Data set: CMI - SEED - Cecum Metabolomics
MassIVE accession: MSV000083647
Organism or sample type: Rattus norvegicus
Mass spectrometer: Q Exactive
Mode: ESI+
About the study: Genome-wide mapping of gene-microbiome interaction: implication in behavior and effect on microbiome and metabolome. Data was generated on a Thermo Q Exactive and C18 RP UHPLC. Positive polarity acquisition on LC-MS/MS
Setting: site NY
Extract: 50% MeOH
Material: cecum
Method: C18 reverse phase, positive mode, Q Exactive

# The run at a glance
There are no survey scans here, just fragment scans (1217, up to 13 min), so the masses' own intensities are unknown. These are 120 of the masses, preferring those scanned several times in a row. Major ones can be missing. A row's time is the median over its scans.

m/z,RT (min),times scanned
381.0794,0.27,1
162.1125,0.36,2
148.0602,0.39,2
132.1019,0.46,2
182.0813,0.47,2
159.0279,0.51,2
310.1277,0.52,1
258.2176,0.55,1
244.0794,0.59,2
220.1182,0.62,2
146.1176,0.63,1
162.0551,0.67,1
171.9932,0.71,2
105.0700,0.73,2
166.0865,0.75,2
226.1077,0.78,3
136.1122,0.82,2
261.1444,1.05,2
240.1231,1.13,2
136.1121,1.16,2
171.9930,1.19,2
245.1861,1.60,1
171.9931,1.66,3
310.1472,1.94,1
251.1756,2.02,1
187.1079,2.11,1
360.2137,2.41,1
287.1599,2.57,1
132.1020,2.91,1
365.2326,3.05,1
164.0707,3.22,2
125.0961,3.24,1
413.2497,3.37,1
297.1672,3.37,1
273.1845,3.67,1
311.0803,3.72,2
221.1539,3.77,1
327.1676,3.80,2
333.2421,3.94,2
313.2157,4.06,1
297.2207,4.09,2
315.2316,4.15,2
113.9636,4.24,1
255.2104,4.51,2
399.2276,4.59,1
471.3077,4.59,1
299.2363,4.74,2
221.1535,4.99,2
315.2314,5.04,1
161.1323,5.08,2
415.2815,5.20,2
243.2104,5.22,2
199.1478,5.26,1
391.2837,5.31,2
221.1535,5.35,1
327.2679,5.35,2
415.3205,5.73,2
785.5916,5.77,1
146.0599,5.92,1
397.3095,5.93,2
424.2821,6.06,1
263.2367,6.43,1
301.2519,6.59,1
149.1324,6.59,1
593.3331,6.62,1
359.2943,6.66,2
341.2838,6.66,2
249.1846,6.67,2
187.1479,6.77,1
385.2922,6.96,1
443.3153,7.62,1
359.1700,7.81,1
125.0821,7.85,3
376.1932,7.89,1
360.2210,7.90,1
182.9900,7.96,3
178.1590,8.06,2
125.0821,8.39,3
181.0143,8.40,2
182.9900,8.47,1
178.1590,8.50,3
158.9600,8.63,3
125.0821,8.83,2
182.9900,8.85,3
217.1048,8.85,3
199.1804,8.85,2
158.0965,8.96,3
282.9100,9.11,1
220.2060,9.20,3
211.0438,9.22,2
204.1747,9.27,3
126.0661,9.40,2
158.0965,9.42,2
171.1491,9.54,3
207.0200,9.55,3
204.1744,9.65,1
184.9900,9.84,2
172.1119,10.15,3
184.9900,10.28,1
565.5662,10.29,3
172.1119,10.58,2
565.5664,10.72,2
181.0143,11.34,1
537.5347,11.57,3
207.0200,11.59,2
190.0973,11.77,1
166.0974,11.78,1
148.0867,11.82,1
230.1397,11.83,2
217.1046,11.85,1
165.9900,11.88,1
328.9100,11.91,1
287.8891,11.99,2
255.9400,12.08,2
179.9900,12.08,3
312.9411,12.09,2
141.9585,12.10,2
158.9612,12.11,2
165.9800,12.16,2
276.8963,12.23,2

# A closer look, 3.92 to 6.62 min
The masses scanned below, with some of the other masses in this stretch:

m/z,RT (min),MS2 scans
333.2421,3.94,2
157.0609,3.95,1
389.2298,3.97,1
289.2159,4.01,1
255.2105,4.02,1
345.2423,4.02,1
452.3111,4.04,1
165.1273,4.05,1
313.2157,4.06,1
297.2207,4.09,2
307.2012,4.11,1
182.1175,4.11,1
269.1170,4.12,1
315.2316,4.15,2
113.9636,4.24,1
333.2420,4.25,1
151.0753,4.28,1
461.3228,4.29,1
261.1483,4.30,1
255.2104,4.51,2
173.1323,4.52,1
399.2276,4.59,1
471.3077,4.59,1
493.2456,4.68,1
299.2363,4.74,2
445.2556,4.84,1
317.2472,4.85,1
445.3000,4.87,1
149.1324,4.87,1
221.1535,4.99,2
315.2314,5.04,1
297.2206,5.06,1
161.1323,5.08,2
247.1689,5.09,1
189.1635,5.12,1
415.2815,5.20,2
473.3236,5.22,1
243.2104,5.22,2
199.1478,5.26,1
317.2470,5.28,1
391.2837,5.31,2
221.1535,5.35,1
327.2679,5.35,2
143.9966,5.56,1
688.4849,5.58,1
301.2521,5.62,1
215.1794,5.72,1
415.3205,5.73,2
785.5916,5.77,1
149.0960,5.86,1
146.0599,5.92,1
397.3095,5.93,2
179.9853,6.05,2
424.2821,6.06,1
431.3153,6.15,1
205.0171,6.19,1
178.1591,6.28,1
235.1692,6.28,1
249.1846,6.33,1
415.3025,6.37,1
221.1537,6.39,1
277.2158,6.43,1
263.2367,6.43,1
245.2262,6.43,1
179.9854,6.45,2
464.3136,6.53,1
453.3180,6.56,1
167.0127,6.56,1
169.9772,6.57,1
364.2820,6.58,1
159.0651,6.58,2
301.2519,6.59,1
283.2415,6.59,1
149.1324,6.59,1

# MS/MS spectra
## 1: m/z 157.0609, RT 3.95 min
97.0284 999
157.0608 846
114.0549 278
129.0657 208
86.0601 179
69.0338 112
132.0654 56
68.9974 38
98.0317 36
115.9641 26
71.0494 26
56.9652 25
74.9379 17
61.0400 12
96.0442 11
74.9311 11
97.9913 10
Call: Ion formula C6H9N2O3+; adduct and structure open. Confidence 1.00. Likely class: Diazines. May be an in-source fragment.
Assigned peaks: 157.0608 = C6H9N2O3+ precursor; 129.0657 = C5H9N2O2+ (CO lost); 114.0549 = C5H8NO2+ (HNCO lost); 97.0284 = C5H5O2+ (CH4N2O lost); 86.0601 = C4H8NO+ (C2HNO2 lost); 69.0338 = C4H5O+ (C2H4N2O2 lost)

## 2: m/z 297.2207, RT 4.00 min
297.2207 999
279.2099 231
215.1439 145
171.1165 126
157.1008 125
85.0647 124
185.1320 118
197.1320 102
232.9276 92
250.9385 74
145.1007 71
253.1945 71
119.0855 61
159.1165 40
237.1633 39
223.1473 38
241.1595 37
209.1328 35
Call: Ion formula C21H29O+; adduct and structure open. Confidence 0.99. Likely class: Steroids and steroid derivatives. May be an in-source fragment.
Assigned peaks: 297.2207 = C21H29O+ precursor; 279.2099 = C21H27+ (H2O lost); 253.1945 = C19H25+ (C2H4O lost); 241.1595 = C17H21O+ (C4H8 lost); 237.1633 = C18H21+ (C3H8O lost); 223.1473 = C17H19+ (C4H10O lost); 215.1439 = C15H19O+ (C6H10 lost); 209.1328 = C16H17+ (C5H12O lost); 197.1320 = C15H17+; 185.1320 = C14H17+; 171.1165 = C13H15+; 159.1165 = C12H15+; 157.1008 = C12H13+; 145.1007 = C11H13+; 119.0855 = C9H11+; 85.0647 = C5H9O+

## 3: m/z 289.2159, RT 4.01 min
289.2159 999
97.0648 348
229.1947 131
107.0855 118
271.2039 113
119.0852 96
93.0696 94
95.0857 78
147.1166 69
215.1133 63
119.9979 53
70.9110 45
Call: Ion formula C19H29O2+; adduct and structure open. Confidence 1.00. Likely class: Steroids and steroid derivatives.
Assigned peaks: 289.2159 = C19H29O2+ precursor; 229.1947 = C17H25+ (C2H4O2 lost); 147.1166 = C11H15+; 119.0852 = C9H11+; 107.0855 = C8H11+; 97.0648 = C6H9O+; 95.0857 = C7H11+; 93.0696 = C7H9+

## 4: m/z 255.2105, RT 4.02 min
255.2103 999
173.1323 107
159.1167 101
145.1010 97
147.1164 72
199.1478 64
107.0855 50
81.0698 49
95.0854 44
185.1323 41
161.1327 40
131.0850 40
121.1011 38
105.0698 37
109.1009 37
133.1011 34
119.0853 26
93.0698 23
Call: Ion formula C19H27+; adduct and structure open. Confidence 1.00. Likely class: Steroids and steroid derivatives.
Assigned peaks: 255.2103 = C19H27+ precursor; 199.1478 = C15H19+ (C4H8 lost); 185.1323 = C14H17+ (C5H10 lost); 173.1323 = C13H17+ (C6H10 lost); 161.1327 = C12H17+ (C7H10 lost); 159.1167 = C12H15+ (C7H12 lost); 147.1164 = C11H15+; 145.1010 = C11H13+; 133.1011 = C10H13+; 131.0850 = C10H11+; 121.1011 = C9H13+; 119.0853 = C9H11+; 109.1009 = C8H13+; 107.0855 = C8H11+; 105.0698 = C8H9+; 95.0854 = C7H11+; 93.0698 = C7H9+; 81.0698 = C6H9+

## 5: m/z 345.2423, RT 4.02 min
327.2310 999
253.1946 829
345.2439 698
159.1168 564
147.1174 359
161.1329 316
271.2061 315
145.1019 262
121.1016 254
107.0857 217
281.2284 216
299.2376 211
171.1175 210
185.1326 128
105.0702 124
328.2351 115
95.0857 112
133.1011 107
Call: Level 3: related to the [M+H-H2O]+ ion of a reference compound, CC1(C(=O)O)CCCC2(C)C1CCC13CC(CCC21)C1(CO)OC31, with +C2H4 (+28.0313 Da). 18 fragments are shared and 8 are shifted. That gives C22H33O3+. The link is tentative.
Assigned peaks: 345.2439 = C22H33O3+ precursor; 327.2310 = C22H31O2+ (H2O lost); 299.2376 = C21H31O+ (CH2O2 lost); 271.2061 = C19H27O+ (C3H6O2 lost); 253.1946 = C19H25+ (C3H8O3 lost); 185.1326 = C14H17+; 171.1175 = C13H15+; 161.1329 = C12H17+; 159.1168 = C12H15+; 147.1174 = C11H15+; 145.1019 = C11H13+; 133.1011 = C10H13+; 121.1016 = C9H13+; 107.0857 = C8H11+; 105.0702 = C8H9+; 95.0857 = C7H11+

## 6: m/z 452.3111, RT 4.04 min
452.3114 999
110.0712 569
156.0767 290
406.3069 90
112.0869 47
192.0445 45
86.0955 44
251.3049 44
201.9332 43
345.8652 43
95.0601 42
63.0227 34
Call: Likely formula C24H41N3O5 ([M+H]+, ion C24H42N3O5+). Confidence 0.92. Likely class: Carboxylic acids and derivatives.
Chance of each structure for C24H41N3O5 [M+H]+: O=C(O)CCCCCCCCCCCCCCCCC(=O)NC(Cc1cnc[nH]1)C(=O)O (in silico) (12%); O=C(CCCCCCCC1OC1CCCCCCCCO)NC(Cc1cnc[nH]1)C(=O)O (in silico) (4%); something else (84%)
Assigned peaks: 452.3114 = C24H42N3O5+ precursor; 406.3069 = C23H40N3O3+ (CH2O2 lost); 156.0767 = C6H10N3O2+; 112.0869 = C5H10N3+; 110.0712 = C5H8N3+; 95.0601 = C5H7N2+; 86.0955 = C5H12N+; 63.0227 = C5H3+

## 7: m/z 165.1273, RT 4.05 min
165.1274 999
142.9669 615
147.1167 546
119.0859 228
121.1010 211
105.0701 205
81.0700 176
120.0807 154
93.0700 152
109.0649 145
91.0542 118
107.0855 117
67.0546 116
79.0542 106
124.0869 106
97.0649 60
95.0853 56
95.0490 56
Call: Losses from the precursor: H2O to 147.1167, C2H6O to 119.0859, C4H8 to 109.0649. Fragments with one fitting formula: 147.1167 C11H15+, 124.0869 C6H10N3+, 121.1010 C9H13+, 120.0807 C8H10N+, 119.0859 C9H11+, 109.0649 C7H9O+, 107.0855 C8H11+, 105.0701 C8H9+, 97.0649 C6H9O+, 95.0853 C7H11+, 95.0490 C6H7O+, 93.0700 C7H9+, 91.0542 C7H7+, 81.0700 C6H9+, 79.0542 C6H7+, 67.0546 C5H7+. Possible markers: 120.0807 (phenylalanine immonium), 91.0542 (benzyl or tropylium).

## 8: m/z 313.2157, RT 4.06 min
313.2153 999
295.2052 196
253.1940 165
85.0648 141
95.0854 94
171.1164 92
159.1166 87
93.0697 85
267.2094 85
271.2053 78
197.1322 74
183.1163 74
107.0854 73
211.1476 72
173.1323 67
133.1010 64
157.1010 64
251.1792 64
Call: Ion formula C21H29O2+; adduct and structure open. Confidence 1.00.
Assigned peaks: 313.2153 = C21H29O2+ precursor; 295.2052 = C21H27O+ (H2O lost); 271.2053 = C19H27O+ (C2H2O lost); 253.1940 = C19H25+ (C2H4O2 lost); 251.1792 = C19H23+ (C2H6O2 lost); 211.1476 = C16H19+; 197.1322 = C15H17+; 183.1163 = C14H15+; 173.1323 = C13H17+; 171.1164 = C13H15+; 159.1166 = C12H15+; 157.1010 = C12H13+; 133.1010 = C10H13+; 107.0854 = C8H11+; 95.0854 = C7H11+; 93.0697 = C7H9+; 85.0648 = C5H9O+

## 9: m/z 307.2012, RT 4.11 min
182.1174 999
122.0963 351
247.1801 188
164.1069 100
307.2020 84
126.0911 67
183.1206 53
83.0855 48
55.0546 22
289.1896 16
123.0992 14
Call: Ion formula probably C17H27N2O3+. Confidence 0.51.
Assigned peaks: 307.2020 = C17H27N2O3+ precursor; 247.1801 = C15H23N2O+ (C2H4O2 lost); 182.1174 = C10H16NO2+; 164.1069 = C10H14NO+; 126.0911 = C7H12NO+; 122.0963 = C8H12N+; 83.0855 = C6H11+

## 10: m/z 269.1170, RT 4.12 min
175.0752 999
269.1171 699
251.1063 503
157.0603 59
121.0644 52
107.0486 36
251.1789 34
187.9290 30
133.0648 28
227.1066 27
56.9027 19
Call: Ion formula C17H17O3+; adduct and structure open. Confidence 1.00.
Assigned peaks: 269.1171 = C17H17O3+ precursor; 251.1063 = C17H15O2+ (H2O lost); 175.0752 = C11H11O2+ (C6H6O lost); 121.0644 = C8H9O+

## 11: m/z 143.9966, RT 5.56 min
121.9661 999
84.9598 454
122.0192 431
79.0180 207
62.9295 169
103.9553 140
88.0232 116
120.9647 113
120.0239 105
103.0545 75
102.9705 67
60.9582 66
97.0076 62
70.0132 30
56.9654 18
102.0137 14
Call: Fragments with one fitting formula: 79.0180 C5H3O+.

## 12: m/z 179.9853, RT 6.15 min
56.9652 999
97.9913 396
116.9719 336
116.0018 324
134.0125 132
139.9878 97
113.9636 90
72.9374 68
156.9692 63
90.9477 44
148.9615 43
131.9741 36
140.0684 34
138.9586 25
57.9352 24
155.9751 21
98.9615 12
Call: Likely inorganic or metal-containing ion. Confidence 0.80.

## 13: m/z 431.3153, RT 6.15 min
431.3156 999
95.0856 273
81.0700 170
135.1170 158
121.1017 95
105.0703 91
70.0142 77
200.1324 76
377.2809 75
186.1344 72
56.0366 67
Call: Ion formula probably C27H43O4+. Confidence 0.85.
Assigned peaks: 431.3156 = C27H43O4+ precursor; 135.1170 = C10H15+; 121.1017 = C9H13+; 105.0703 = C8H9+; 95.0856 = C7H11+; 81.0700 = C6H9+

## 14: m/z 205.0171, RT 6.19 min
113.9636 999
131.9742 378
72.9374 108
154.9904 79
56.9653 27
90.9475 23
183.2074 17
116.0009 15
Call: Likely inorganic or metal-containing ion. Confidence 0.80.

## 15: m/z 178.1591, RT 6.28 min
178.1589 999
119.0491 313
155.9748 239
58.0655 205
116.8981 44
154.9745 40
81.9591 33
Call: Ion formula probably C12H20N+.

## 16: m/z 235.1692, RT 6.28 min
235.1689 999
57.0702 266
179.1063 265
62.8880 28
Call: [M+H]+ of C15H22O2; a weak lead is 3,5-Ditert-butyl-4-hydroxybenzaldehyde, CC(C)(C)c1cc(C=O)cc(C(C)(C)C)c1O or something close to it. Confidence 0.50.
Chance of each structure for C15H22O2 [M+H]+: 3,5-Ditert-butyl-4-hydroxybenzaldehyde, CC(C)(C)c1cc(C=O)cc(C(C)(C)C)c1O (44%); 3,5-Di-tert-butylsalicylaldehyde, CC(C)(C)c1cc(C=O)c(O)c(C(C)(C)C)c1 (13%); something else (43%)
Assigned peaks: 235.1689 = C15H23O2+ precursor; 179.1063 = C11H15O2+ (C4H8 lost); 57.0702 = C4H9+

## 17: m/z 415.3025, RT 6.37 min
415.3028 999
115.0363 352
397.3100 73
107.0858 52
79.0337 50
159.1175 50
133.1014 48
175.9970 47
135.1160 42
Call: Ion formula probably C21H44NaO6+. This scan alone may not settle the call. Confidence 0.74.
Assigned peaks: 415.3028 = C21H44NaO6+ precursor; 159.1175 = C12H15+; 135.1160 = C10H15+; 133.1014 = C10H13+; 115.0363 = C3H8NaO3+; 107.0858 = C8H11+

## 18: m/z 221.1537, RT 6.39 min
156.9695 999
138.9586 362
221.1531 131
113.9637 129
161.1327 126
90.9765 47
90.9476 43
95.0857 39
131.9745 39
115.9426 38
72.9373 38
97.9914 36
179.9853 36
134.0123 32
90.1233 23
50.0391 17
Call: Ion formula C14H21O2+; adduct and structure open. This scan alone may not settle the call. Some main peaks are unassigned, so the spectrum may be mixed.

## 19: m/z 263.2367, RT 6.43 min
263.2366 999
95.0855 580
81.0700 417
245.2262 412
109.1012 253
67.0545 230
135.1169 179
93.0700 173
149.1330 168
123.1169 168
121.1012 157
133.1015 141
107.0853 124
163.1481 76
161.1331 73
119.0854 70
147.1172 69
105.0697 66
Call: Ion formula C18H31O+; adduct and structure open. Confidence 1.00. Likely class: Fatty Acyls.
Assigned peaks: 263.2366 = C18H31O+ precursor; 245.2262 = C18H29+ (H2O lost); 163.1481 = C12H19+; 161.1331 = C12H17+; 149.1330 = C11H17+; 147.1172 = C11H15+; 135.1169 = C10H15+; 133.1015 = C10H13+; 123.1169 = C9H15+; 121.1012 = C9H13+; 119.0854 = C9H11+; 109.1012 = C8H13+; 107.0853 = C8H11+; 105.0697 = C8H9+; 95.0855 = C7H11+; 93.0700 = C7H9+; 81.0700 = C6H9+; 67.0545 = C5H7+

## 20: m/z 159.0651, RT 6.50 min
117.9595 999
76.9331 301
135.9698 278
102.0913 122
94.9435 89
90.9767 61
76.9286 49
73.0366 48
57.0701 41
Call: Likely inorganic or metal-containing ion. Confidence 0.80.

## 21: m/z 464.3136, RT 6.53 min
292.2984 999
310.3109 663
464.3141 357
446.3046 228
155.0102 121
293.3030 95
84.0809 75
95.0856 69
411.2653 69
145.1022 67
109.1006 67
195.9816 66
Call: Ion formula C23H47NO6P+; adduct and structure open. Confidence 1.00.
Assigned peaks: 464.3141 = C23H47NO6P+ precursor; 446.3046 = C23H45NO5P+ (H2O lost); 411.2653 = C23H40O4P+ (2 H2O + NH3 lost); 310.3109 = C20H40NO+; 155.0102 = C3H8O5P+; 109.1006 = C8H13+; 95.0856 = C7H11+; 84.0809 = C5H10N+

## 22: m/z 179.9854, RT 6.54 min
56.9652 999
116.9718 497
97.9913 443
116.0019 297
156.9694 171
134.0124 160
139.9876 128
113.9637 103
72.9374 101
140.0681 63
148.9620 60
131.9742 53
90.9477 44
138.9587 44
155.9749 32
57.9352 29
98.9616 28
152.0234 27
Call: Likely inorganic or metal-containing ion. Confidence 0.80.

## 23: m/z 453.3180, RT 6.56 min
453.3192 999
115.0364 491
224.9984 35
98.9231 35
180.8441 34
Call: Ion formula probably C24H46NaO6+. Confidence 0.55.
Chance of each structure for C24H46O6 [M+Na]+: Sorbitan stearate, CCCCCCCCCCCCCCCCCC(=O)OCC(O)C1OCC(O)C1O (10%); something else (90%)
Assigned peaks: 453.3192 = C24H46NaO6+ precursor; 115.0364 = C3H8NaO3+

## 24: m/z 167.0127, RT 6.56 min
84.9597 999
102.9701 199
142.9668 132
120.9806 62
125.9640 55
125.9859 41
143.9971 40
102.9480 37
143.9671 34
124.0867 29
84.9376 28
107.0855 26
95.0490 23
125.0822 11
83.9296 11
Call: Likely inorganic or metal-containing ion. Confidence 0.80.

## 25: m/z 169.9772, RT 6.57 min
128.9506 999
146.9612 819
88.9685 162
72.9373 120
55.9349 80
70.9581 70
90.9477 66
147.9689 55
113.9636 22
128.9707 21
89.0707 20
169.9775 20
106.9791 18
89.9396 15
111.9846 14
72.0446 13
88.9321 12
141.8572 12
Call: Likely inorganic or metal-containing ion. Confidence 0.80.

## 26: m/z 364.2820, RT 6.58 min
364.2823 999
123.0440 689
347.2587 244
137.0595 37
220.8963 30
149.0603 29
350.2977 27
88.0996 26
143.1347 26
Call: Ion formula probably C20H39NNaO3+. Another ion of the same compound would help confirm this. Confidence 0.87.
Assigned peaks: 364.2823 = C20H39NNaO3+ precursor; 137.0595 = C8H9O2+; 123.0440 = C7H7O2+

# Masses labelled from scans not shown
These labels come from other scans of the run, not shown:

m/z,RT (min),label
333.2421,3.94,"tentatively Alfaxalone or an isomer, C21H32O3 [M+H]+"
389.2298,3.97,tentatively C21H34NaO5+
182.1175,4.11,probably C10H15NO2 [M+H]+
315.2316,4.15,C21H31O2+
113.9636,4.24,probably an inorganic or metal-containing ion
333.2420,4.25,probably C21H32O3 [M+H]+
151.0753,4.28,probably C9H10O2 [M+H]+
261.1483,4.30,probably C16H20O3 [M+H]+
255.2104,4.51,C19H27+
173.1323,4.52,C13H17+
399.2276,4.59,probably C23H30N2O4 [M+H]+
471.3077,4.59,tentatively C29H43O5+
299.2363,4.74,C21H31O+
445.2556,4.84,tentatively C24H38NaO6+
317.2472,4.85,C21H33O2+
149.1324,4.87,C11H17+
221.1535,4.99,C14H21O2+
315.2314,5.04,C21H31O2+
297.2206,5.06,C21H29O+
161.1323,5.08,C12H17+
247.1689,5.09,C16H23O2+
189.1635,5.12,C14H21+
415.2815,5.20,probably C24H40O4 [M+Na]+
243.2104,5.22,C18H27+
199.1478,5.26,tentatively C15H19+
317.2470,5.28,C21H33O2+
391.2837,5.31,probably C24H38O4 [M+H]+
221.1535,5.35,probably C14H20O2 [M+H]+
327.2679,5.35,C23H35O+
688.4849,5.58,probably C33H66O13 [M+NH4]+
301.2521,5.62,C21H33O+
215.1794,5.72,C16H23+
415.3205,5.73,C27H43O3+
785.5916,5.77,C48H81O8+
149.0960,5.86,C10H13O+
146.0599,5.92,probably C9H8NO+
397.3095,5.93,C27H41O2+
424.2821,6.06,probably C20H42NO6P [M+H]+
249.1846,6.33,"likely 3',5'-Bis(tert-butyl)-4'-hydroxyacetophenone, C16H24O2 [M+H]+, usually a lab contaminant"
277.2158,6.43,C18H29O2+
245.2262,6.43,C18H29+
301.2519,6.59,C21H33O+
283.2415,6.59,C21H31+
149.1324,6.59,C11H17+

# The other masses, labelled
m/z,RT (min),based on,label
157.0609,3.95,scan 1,C6H9N2O3+
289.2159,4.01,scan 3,C19H29O2+
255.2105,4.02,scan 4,C19H27+
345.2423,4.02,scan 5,C22H33O3+
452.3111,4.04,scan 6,probably C24H41N3O5 [M+H]+
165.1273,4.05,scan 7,not assigned
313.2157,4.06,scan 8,C21H29O2+
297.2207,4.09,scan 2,C21H29O+
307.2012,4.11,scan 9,tentatively C17H27N2O3+
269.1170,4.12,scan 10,C17H17O3+
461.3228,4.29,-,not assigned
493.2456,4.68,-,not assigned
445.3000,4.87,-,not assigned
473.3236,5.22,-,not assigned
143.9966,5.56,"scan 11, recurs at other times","not assigned (perhaps background, or a peak's tail)"
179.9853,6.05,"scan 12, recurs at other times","probably an inorganic or metal-containing ion (perhaps background, or a peak's tail)"
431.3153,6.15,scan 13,tentatively C27H43O4+
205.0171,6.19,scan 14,probably an inorganic or metal-containing ion
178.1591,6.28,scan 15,tentatively C12H20N+
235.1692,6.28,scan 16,"tentatively 3,5-Ditert-butyl-4-hydroxybenzaldehyde or an isomer, C15H22O2 [M+H]+, usually a lab contaminant"
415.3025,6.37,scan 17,tentatively C21H44NaO6+
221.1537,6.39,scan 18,probably C14H21O2+ (the spectrum may be mixed)
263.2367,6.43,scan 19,C18H31O+
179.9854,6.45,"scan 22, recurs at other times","probably an inorganic or metal-containing ion (perhaps background, or a peak's tail)"
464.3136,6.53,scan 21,C23H47NO6P+
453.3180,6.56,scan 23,tentatively C24H46NaO6+
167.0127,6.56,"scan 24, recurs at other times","probably an inorganic or metal-containing ion (perhaps background, or a peak's tail)"
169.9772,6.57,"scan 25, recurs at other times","probably an inorganic or metal-containing ion (perhaps background, or a peak's tail)"
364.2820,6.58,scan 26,tentatively C20H39NNaO3+
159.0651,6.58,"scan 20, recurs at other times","probably an inorganic or metal-containing ion (perhaps background, or a peak's tail)"